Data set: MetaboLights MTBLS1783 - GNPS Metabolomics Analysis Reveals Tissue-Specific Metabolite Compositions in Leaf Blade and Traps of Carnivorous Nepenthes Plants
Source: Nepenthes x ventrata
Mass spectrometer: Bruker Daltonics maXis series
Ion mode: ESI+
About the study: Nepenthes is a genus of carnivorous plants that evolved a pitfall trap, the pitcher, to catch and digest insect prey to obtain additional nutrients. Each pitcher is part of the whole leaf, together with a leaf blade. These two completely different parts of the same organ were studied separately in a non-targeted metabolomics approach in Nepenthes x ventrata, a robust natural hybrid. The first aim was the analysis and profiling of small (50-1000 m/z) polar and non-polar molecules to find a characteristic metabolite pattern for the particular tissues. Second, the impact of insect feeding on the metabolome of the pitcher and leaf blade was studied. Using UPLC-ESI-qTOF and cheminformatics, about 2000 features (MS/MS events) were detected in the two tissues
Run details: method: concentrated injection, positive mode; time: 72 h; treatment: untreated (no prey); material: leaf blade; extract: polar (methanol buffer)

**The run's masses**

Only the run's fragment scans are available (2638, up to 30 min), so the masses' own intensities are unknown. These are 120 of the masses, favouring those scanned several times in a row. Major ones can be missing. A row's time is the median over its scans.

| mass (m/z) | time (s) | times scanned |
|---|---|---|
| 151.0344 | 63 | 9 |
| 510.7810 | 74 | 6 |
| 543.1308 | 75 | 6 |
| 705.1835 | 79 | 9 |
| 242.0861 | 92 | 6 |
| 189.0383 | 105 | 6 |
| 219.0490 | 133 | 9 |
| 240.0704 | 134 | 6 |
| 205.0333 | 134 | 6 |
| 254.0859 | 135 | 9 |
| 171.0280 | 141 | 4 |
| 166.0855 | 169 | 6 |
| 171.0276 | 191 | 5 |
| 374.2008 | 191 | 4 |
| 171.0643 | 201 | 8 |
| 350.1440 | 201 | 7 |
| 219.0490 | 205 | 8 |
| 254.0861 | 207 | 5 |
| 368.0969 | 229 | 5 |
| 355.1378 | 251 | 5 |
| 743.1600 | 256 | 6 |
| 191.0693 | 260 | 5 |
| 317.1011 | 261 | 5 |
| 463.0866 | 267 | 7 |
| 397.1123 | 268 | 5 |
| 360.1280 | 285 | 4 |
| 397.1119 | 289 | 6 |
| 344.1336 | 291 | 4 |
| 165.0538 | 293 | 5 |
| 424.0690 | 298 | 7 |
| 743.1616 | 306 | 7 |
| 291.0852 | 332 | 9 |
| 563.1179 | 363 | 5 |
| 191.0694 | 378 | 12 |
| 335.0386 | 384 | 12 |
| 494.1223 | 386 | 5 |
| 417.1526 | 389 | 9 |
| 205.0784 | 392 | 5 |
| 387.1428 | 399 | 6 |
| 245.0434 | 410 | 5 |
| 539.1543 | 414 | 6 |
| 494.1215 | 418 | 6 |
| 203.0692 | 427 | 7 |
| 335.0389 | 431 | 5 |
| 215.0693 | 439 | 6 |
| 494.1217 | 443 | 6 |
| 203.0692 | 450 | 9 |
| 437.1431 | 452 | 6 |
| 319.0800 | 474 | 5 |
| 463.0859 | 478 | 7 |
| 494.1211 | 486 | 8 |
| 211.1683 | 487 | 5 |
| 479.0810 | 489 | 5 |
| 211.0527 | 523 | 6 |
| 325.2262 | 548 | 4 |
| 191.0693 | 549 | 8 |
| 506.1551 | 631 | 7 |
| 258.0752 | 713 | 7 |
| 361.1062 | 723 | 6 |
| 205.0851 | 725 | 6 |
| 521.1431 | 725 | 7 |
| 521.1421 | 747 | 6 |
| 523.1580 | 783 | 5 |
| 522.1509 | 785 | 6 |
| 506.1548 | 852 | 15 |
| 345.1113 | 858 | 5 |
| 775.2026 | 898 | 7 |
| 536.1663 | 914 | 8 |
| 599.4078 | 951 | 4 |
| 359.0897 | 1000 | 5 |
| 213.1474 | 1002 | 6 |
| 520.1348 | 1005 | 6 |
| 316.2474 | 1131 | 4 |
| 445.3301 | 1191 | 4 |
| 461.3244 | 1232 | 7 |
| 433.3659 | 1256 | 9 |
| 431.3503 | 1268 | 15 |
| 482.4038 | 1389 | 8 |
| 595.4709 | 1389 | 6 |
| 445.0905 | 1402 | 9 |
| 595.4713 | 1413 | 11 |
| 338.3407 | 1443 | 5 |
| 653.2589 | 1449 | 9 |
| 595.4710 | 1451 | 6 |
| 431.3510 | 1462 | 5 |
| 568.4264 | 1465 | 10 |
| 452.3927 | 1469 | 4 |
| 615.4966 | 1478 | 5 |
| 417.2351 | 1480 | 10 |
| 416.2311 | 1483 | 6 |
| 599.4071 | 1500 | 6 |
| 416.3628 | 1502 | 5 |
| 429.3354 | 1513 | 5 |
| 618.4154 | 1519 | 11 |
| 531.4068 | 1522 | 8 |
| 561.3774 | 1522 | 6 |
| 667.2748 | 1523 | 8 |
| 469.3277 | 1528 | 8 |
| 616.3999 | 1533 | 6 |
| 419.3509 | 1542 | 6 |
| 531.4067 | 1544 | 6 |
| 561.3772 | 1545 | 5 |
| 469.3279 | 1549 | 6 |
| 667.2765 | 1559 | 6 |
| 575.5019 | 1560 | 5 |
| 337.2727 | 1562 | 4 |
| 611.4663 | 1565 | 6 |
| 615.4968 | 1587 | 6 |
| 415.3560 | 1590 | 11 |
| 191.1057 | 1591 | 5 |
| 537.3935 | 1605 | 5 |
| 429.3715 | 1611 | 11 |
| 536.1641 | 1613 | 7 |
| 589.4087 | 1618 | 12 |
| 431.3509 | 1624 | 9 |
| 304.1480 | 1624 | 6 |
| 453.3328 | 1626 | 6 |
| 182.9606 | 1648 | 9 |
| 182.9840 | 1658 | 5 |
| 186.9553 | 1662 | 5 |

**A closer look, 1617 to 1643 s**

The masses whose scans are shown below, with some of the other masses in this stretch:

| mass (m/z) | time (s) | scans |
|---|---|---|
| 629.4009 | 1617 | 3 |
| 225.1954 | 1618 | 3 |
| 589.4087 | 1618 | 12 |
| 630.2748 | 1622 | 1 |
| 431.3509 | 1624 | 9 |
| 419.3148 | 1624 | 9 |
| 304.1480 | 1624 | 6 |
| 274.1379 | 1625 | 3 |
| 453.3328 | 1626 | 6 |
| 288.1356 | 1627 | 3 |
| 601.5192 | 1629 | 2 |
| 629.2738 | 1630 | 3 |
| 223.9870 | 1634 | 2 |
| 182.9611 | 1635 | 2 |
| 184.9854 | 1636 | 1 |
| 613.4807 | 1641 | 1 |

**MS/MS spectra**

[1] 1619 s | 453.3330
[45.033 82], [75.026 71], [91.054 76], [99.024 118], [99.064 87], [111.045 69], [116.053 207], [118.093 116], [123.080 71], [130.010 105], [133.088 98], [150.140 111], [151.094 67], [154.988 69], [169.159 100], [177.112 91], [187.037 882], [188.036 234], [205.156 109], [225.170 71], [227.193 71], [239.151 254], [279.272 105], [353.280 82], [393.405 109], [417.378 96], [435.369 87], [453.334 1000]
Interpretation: Ion formula probably C30H45O3+. A better scan would help confirm this.

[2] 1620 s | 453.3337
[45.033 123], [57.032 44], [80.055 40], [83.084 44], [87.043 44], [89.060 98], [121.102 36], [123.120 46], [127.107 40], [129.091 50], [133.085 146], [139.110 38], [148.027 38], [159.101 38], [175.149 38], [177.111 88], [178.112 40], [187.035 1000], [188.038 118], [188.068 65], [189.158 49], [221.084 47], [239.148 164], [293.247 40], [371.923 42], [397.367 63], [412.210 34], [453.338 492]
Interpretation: Ion formula probably C28H46NaO3+. Another ion of the same compound would help confirm this. Confidence 0.64.
Annotated peaks:
  293.247 = C19H33O2+ (C9H13NaO lost)
  187.035 = C9H8NaO3+
  129.091 = C7H13O2+
  87.043 = C4H7O2+
  57.032 = C3H5O+
  45.033 = C2H5O+

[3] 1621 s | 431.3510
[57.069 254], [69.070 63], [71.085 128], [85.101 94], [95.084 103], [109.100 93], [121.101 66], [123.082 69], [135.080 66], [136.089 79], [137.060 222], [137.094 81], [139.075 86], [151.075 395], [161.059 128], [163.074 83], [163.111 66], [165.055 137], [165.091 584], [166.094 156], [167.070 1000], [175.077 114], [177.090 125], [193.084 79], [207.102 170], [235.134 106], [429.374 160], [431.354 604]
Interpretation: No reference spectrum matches. Formula: undetermined. By mass alone: 163.111 C11H15O+, 151.075 C9H11O2+, 139.075 C8H11O2+, 137.060 C8H9O2+, 135.080 C9H11O+, 121.101 C9H13+, 109.100 C8H13+, 85.101 C6H13+, 71.085 C5H11+, 69.070 C5H9+, 57.069 C4H9+.

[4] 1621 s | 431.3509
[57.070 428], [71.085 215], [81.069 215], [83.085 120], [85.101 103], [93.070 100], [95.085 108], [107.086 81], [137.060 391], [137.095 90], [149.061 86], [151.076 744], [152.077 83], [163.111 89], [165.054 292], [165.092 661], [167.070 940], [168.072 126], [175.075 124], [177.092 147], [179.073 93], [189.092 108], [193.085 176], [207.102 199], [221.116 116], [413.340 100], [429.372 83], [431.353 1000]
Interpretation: Ion formula probably C28H47O3+. Confidence 0.78.
Possible structures for C28H46O3 [M+H]+ (probability):
  0.09 CC(=CCC1=C(O)C(C)=C(C)C(=O)C1=O)CCCC(C)CCCC(C)CCCC(C)C
  0.07 CC1=C(C)C2=C(CCC(C)(CCCC(C)CCCC(C)CCCC(C)C)O2)C(=O)C1=O
  0.04 COC1=C(CC=C(C)CCCC(C)CCCC(C)CCCC(C)C)C(=O)C(C)=CC1=O
  0.03 Cc1c(O)cc2c(c1C)OC(C)(CCCC(C)CCCC(C)CCCC(C)C)CC2=O
  0.77 something else
Annotated peaks:
  431.353 = C28H47O3+ precursor
  413.340 = C28H45O2+ (H2O lost)
  221.116 = C13H17O3+
  193.085 = C11H13O3+
  175.075 = C11H11O2+
  167.070 = C9H11O3+
  165.054 = C9H9O3+
  163.111 = C11H15O+
  151.076 = C9H11O2+
  137.095 = C9H13O+
  137.060 = C8H9O2+
  95.085 = C7H11+
  93.070 = C7H9+
  85.101 = C6H13+
  83.085 = C6H11+
  81.069 = C6H9+
  71.085 = C5H11+
  57.070 = C4H9+

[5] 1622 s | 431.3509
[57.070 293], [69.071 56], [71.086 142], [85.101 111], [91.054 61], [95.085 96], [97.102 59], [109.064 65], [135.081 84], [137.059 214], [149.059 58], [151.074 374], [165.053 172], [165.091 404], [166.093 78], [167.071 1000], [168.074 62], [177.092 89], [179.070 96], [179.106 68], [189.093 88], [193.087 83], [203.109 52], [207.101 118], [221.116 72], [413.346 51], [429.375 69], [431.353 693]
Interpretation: Ion formula probably C28H47O3+. Confidence 0.78.
Possible structures for C28H46O3 [M+H]+ (probability):
  0.09 CC(=CCC1=C(O)C(C)=C(C)C(=O)C1=O)CCCC(C)CCCC(C)CCCC(C)C
  0.07 CC1=C(C)C2=C(CCC(C)(CCCC(C)CCCC(C)CCCC(C)C)O2)C(=O)C1=O
  0.04 COC1=C(CC=C(C)CCCC(C)CCCC(C)CCCC(C)C)C(=O)C(C)=CC1=O
  0.03 Cc1c(O)cc2c(c1C)OC(C)(CCCC(C)CCCC(C)CCCC(C)C)CC2=O
  0.77 something else
Annotated peaks:
  431.353 = C28H47O3+ precursor
  221.116 = C13H17O3+
  207.101 = C12H15O3+
  179.106 = C11H15O2+
  179.070 = C10H11O3+
  167.071 = C9H11O3+
  165.091 = C10H13O2+
  165.053 = C9H9O3+
  151.074 = C9H11O2+
  149.059 = C9H9O2+
  137.059 = C8H9O2+
  135.081 = C9H11O+
  109.064 = C7H9O+
  95.085 = C7H11+
  91.054 = C7H7+
  85.101 = C6H13+
  71.086 = C5H11+
  69.071 = C5H9+
  57.070 = C4H9+

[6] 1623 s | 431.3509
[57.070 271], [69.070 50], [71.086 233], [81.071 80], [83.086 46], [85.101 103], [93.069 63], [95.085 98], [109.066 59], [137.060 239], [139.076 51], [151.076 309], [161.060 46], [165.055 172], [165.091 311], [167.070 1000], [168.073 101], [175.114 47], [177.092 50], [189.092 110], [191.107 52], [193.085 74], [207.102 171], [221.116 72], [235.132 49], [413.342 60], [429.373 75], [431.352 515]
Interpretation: Ion formula probably C28H47O3+. Confidence 0.78.
Possible structures for C28H46O3 [M+H]+ (probability):
  0.09 CC(=CCC1=C(O)C(C)=C(C)C(=O)C1=O)CCCC(C)CCCC(C)CCCC(C)C
  0.07 CC1=C(C)C2=C(CCC(C)(CCCC(C)CCCC(C)CCCC(C)C)O2)C(=O)C1=O
  0.04 COC1=C(CC=C(C)CCCC(C)CCCC(C)CCCC(C)C)C(=O)C(C)=CC1=O
  0.03 Cc1c(O)cc2c(c1C)OC(C)(CCCC(C)CCCC(C)CCCC(C)C)CC2=O
  0.77 something else
Annotated peaks:
  431.352 = C28H47O3+ precursor
  235.132 = C14H19O3+ (C14H28 lost)
  221.116 = C13H17O3+
  207.102 = C12H15O3+
  193.085 = C11H13O3+
  191.107 = C12H15O2+
  167.070 = C9H11O3+
  165.091 = C10H13O2+
  165.055 = C9H9O3+
  161.060 = C10H9O2+
  151.076 = C9H11O2+
  137.060 = C8H9O2+
  95.085 = C7H11+
  93.069 = C7H9+
  85.101 = C6H13+
  83.086 = C6H11+
  71.086 = C5H11+
  69.070 = C5H9+
  57.070 = C4H9+

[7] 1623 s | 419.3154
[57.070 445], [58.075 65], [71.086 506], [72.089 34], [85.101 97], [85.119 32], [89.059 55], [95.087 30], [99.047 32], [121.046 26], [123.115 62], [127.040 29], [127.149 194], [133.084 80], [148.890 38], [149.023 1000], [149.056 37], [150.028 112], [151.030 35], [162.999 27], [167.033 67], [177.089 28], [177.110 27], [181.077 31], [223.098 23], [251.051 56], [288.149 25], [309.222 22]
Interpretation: Ion C26H43O4+, likely [M+H]+ of C26H42O4; structure open. A better scan would help confirm this. Confidence 0.73.
Possible structures for C26H42O4 [M+H]+ (probability):
  0.24 Diisononyl phthalate, CC(C)CCCCCCOC(=O)c1ccccc1C(=O)OCCCCCCC(C)C
  0.05 Octyl decyl phthalate, CCCCCCCCCCOC(=O)c1ccccc1C(=O)OCCCCCCCC
  0.04 Dinonyl phthalate, CCCCCCCCCOC(=O)c1ccccc1C(=O)OCCCCCCCCC
  0.03 bis(4,5,5-trimethylhexyl) benzene-1,2-dicarboxylate, CC(CCCOC(=O)c1ccccc1C(=O)OCCCC(C)C(C)(C)C)C(C)(C)C
  0.03 bis(4,5-dimethylheptyl) benzene-1,2-dicarboxylate, CCC(C)C(C)CCCOC(=O)c1ccccc1C(=O)OCCCC(C)C(C)CC
  0.61 something else
Annotated peaks:
  167.033 = C8H7O4+
  149.023 = C8H5O3+
  85.101 = C6H13+
  71.086 = C5H11+
  57.070 = C4H9+

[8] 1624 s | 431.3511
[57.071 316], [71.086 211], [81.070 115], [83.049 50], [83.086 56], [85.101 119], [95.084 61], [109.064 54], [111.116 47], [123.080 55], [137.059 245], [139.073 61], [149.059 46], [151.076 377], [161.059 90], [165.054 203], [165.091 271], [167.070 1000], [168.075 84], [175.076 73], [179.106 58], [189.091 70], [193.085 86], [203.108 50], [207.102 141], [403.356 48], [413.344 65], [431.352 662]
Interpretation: Ion formula probably C28H47O3+. Confidence 0.78.
Possible structures for C28H46O3 [M+H]+ (probability):
  0.09 CC(=CCC1=C(O)C(C)=C(C)C(=O)C1=O)CCCC(C)CCCC(C)CCCC(C)C
  0.07 CC1=C(C)C2=C(CCC(C)(CCCC(C)CCCC(C)CCCC(C)C)O2)C(=O)C1=O
  0.04 COC1=C(CC=C(C)CCCC(C)CCCC(C)CCCC(C)C)C(=O)C(C)=CC1=O
  0.03 Cc1c(O)cc2c(c1C)OC(C)(CCCC(C)CCCC(C)CCCC(C)C)CC2=O
  0.77 something else
Annotated peaks:
  431.352 = C28H47O3+ precursor
  403.356 = C27H47O2+ (CO lost)
  193.085 = C11H13O3+
  189.091 = C12H13O2+
  179.106 = C11H15O2+
  167.070 = C9H11O3+
  165.091 = C10H13O2+
  165.054 = C9H9O3+
  161.059 = C10H9O2+
  149.059 = C9H9O2+
  137.059 = C8H9O2+
  123.080 = C8H11O+
  111.116 = C8H15+
  109.064 = C7H9O+
  85.101 = C6H13+
  83.086 = C6H11+
  83.049 = C5H7O+
  81.070 = C6H9+
  71.086 = C5H11+
  57.071 = C4H9+

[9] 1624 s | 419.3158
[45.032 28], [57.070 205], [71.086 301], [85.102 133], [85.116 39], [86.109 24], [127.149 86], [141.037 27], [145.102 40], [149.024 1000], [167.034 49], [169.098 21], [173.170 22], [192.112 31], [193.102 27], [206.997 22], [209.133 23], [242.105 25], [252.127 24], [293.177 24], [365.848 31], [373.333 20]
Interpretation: Ion formula probably C26H43O4+. A better scan would help confirm this.

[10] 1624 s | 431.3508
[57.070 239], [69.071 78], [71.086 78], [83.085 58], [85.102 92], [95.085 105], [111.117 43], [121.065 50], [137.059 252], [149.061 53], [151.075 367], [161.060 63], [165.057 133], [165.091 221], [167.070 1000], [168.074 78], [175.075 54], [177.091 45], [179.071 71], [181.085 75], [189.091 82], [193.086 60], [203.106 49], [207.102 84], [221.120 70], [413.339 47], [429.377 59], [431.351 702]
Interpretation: Ion C28H47O3+, likely [M+H]+ of C28H46O3; structure open. Confidence 0.73.
Possible structures for C28H46O3 [M+H]+ (probability):
  0.25 CC(=CCC1=C(O)C(C)=C(C)C(=O)C1=O)CCCC(C)CCCC(C)CCCC(C)C
  0.19 CC1=C(C)C2=C(CCC(C)(CCCC(C)CCCC(C)CCCC(C)C)O2)C(=O)C1=O
  0.03 2-hexadecyl-2,7,8-trimethyl-3,4-dihydrochromene-5,6-dione, CCCCCCCCCCCCCCCCC1(C)CCC2=C(O1)C(C)=C(C)C(=O)C2=O
  0.53 something else
Annotated peaks:
  431.351 = C28H47O3+ precursor
  413.339 = C28H45O2+ (H2O lost)
  203.106 = C13H15O2+
  193.086 = C11H13O3+
  189.091 = C12H13O2+
  181.085 = C10H13O3+
  179.071 = C10H11O3+
  177.091 = C11H13O2+
  175.075 = C11H11O2+
  167.070 = C9H11O3+
  165.091 = C10H13O2+
  161.060 = C10H9O2+
  151.075 = C9H11O2+
  137.059 = C8H9O2+
  121.065 = C8H9O+
  111.117 = C8H15+
  95.085 = C7H11+
  85.102 = C6H13+
  83.085 = C6H11+
  71.086 = C5H11+
  57.070 = C4H9+

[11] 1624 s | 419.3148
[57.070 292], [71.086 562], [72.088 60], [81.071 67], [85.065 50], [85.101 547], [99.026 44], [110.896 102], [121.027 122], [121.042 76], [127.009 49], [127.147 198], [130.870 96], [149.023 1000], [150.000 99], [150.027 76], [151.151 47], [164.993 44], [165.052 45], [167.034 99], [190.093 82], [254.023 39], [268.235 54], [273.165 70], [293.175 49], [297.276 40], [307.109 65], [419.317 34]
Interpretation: Ion C26H43O4+, likely [M+H]+ of C26H42O4; structure open. Confidence 0.80. Class: Benzene and substituted derivatives. A better scan would help confirm this.
Possible structures for C26H42O4 [M+H]+ (probability):
  0.26 Diisononyl phthalate, CC(C)CCCCCCOC(=O)c1ccccc1C(=O)OCCCCCCC(C)C
  0.06 Octyl decyl phthalate, CCCCCCCCCCOC(=O)c1ccccc1C(=O)OCCCCCCCC
  0.04 Dinonyl phthalate, CCCCCCCCCOC(=O)c1ccccc1C(=O)OCCCCCCCCC
  0.03 bis(4,5,5-trimethylhexyl) benzene-1,2-dicarboxylate, CC(CCCOC(=O)c1ccccc1C(=O)OCCCC(C)C(C)(C)C)C(C)(C)C
  0.03 bis(4,5-dimethylheptyl) benzene-1,2-dicarboxylate, CCC(C)C(C)CCCOC(=O)c1ccccc1C(=O)OCCCC(C)C(C)CC
  0.58 something else
Annotated peaks:
  419.317 = C26H43O4+ precursor
  149.023 = C8H5O3+
  127.147 = C9H19+
  85.101 = C6H13+
  85.065 = C5H9O+
  71.086 = C5H11+
  57.070 = C4H9+

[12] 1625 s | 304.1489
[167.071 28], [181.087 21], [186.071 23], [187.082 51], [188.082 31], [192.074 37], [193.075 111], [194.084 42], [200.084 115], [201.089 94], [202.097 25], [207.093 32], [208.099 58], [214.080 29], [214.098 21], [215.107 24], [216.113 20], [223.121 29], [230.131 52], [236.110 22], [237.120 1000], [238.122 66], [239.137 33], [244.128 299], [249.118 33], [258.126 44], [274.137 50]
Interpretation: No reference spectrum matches. Candidate ion formulas, none certain: C12H22N3O6+ 0.14. Mass differences fit C2H4O2 to 244.128.

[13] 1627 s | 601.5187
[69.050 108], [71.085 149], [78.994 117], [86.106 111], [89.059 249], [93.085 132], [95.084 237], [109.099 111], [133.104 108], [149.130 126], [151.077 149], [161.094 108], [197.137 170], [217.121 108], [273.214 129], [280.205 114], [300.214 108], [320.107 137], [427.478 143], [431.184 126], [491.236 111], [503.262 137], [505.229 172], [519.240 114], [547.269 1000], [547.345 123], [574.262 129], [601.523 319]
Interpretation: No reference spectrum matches. Formula: undetermined. By mass alone: 89.059 C4H9O2+, 71.085 C5H11+. Commonly read as 89.059 (polyethylene glycol unit), though other structures fit.

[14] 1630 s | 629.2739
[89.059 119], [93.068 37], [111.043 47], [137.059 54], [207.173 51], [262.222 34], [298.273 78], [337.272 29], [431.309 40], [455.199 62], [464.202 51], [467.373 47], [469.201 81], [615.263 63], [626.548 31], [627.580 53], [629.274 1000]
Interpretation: Ion formula probably C36H38N4NaO5+. Another ion of the same compound would help confirm this. Confidence 0.64.
Annotated peaks:
  629.274 = C36H38N4NaO5+ precursor
  469.201 = C31H25N4O+
  455.199 = C33H27O2+ (C3H11N4NaO3 lost)
  207.173 = C14H23O+
  137.059 = C8H9O2+

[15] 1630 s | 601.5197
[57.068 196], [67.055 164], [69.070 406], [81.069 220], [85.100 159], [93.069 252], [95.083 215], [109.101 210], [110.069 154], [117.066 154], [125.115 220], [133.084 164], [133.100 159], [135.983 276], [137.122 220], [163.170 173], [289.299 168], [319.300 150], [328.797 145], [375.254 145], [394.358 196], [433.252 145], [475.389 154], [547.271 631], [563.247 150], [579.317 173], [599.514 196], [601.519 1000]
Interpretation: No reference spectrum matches. Formula: undetermined. By mass alone: 117.066 C4H9N2O2+, 109.101 C8H13+, 81.069 C6H9+, 69.070 C5H9+.

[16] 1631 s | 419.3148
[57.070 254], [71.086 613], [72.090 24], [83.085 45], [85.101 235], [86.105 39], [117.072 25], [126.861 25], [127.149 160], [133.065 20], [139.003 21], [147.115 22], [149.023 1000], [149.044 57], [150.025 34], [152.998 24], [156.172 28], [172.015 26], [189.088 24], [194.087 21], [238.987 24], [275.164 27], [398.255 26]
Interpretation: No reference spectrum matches. Candidate ion formulas, none certain: C26H43O4+ 0.72. The first would be C26H42O4 as [M+H]+. If C26H43O4+: peaks explained: 149.023 C8H5O3+, 85.101 C6H13+, 83.085 C6H11+, 71.086 C5H11+, 57.070 C4H9+.

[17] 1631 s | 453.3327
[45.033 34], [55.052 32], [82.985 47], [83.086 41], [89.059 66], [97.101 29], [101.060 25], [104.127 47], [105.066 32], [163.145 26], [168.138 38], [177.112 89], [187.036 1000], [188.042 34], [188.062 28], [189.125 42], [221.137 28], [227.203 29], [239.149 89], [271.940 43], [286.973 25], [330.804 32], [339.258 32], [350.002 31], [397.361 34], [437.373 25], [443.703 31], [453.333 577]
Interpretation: Appears at about the same time as scan 10, and together they fit one molecule, C28H46O3, as [M+H]+ there and [M+Na]+ here. That would make the ion C28H46NaO3+.
Annotated peaks:
  453.333 = C28H46NaO3+ precursor
  189.125 = C11H18NaO+
  187.036 = C9H8NaO3+
  83.086 = C6H11+

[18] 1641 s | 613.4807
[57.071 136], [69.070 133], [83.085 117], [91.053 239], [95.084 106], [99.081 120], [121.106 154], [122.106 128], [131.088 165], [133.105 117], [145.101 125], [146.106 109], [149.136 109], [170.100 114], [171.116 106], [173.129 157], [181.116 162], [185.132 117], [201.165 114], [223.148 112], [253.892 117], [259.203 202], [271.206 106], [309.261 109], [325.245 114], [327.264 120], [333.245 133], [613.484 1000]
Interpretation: Ion formula probably C39H65O5+.

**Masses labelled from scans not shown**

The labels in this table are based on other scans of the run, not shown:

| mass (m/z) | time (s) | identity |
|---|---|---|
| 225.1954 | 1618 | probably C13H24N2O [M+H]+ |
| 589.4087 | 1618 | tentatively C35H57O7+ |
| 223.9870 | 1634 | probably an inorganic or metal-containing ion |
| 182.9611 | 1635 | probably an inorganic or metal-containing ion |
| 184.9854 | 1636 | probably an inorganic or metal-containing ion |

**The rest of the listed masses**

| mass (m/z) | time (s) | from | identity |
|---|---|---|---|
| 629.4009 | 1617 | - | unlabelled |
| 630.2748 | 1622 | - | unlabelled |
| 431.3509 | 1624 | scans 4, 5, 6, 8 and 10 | probably C28H46O3 [M+H]+ |
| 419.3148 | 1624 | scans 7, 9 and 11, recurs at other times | probably C26H42O4 [M+H]+ (perhaps background, or a peak's tail) |
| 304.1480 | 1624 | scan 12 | unlabelled |
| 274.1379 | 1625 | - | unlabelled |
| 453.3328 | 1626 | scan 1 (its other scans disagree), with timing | tentatively C30H45O3+, though it may just be [M+Na]+ of the molecule that gives 431.3509 (C28H46O3) |
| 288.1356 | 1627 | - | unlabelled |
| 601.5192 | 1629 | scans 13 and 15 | unlabelled |
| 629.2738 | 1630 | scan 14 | tentatively C36H38N4NaO5+ |
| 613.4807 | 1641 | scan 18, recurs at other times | tentatively C39H65O5+ (perhaps background, or a peak's tail) |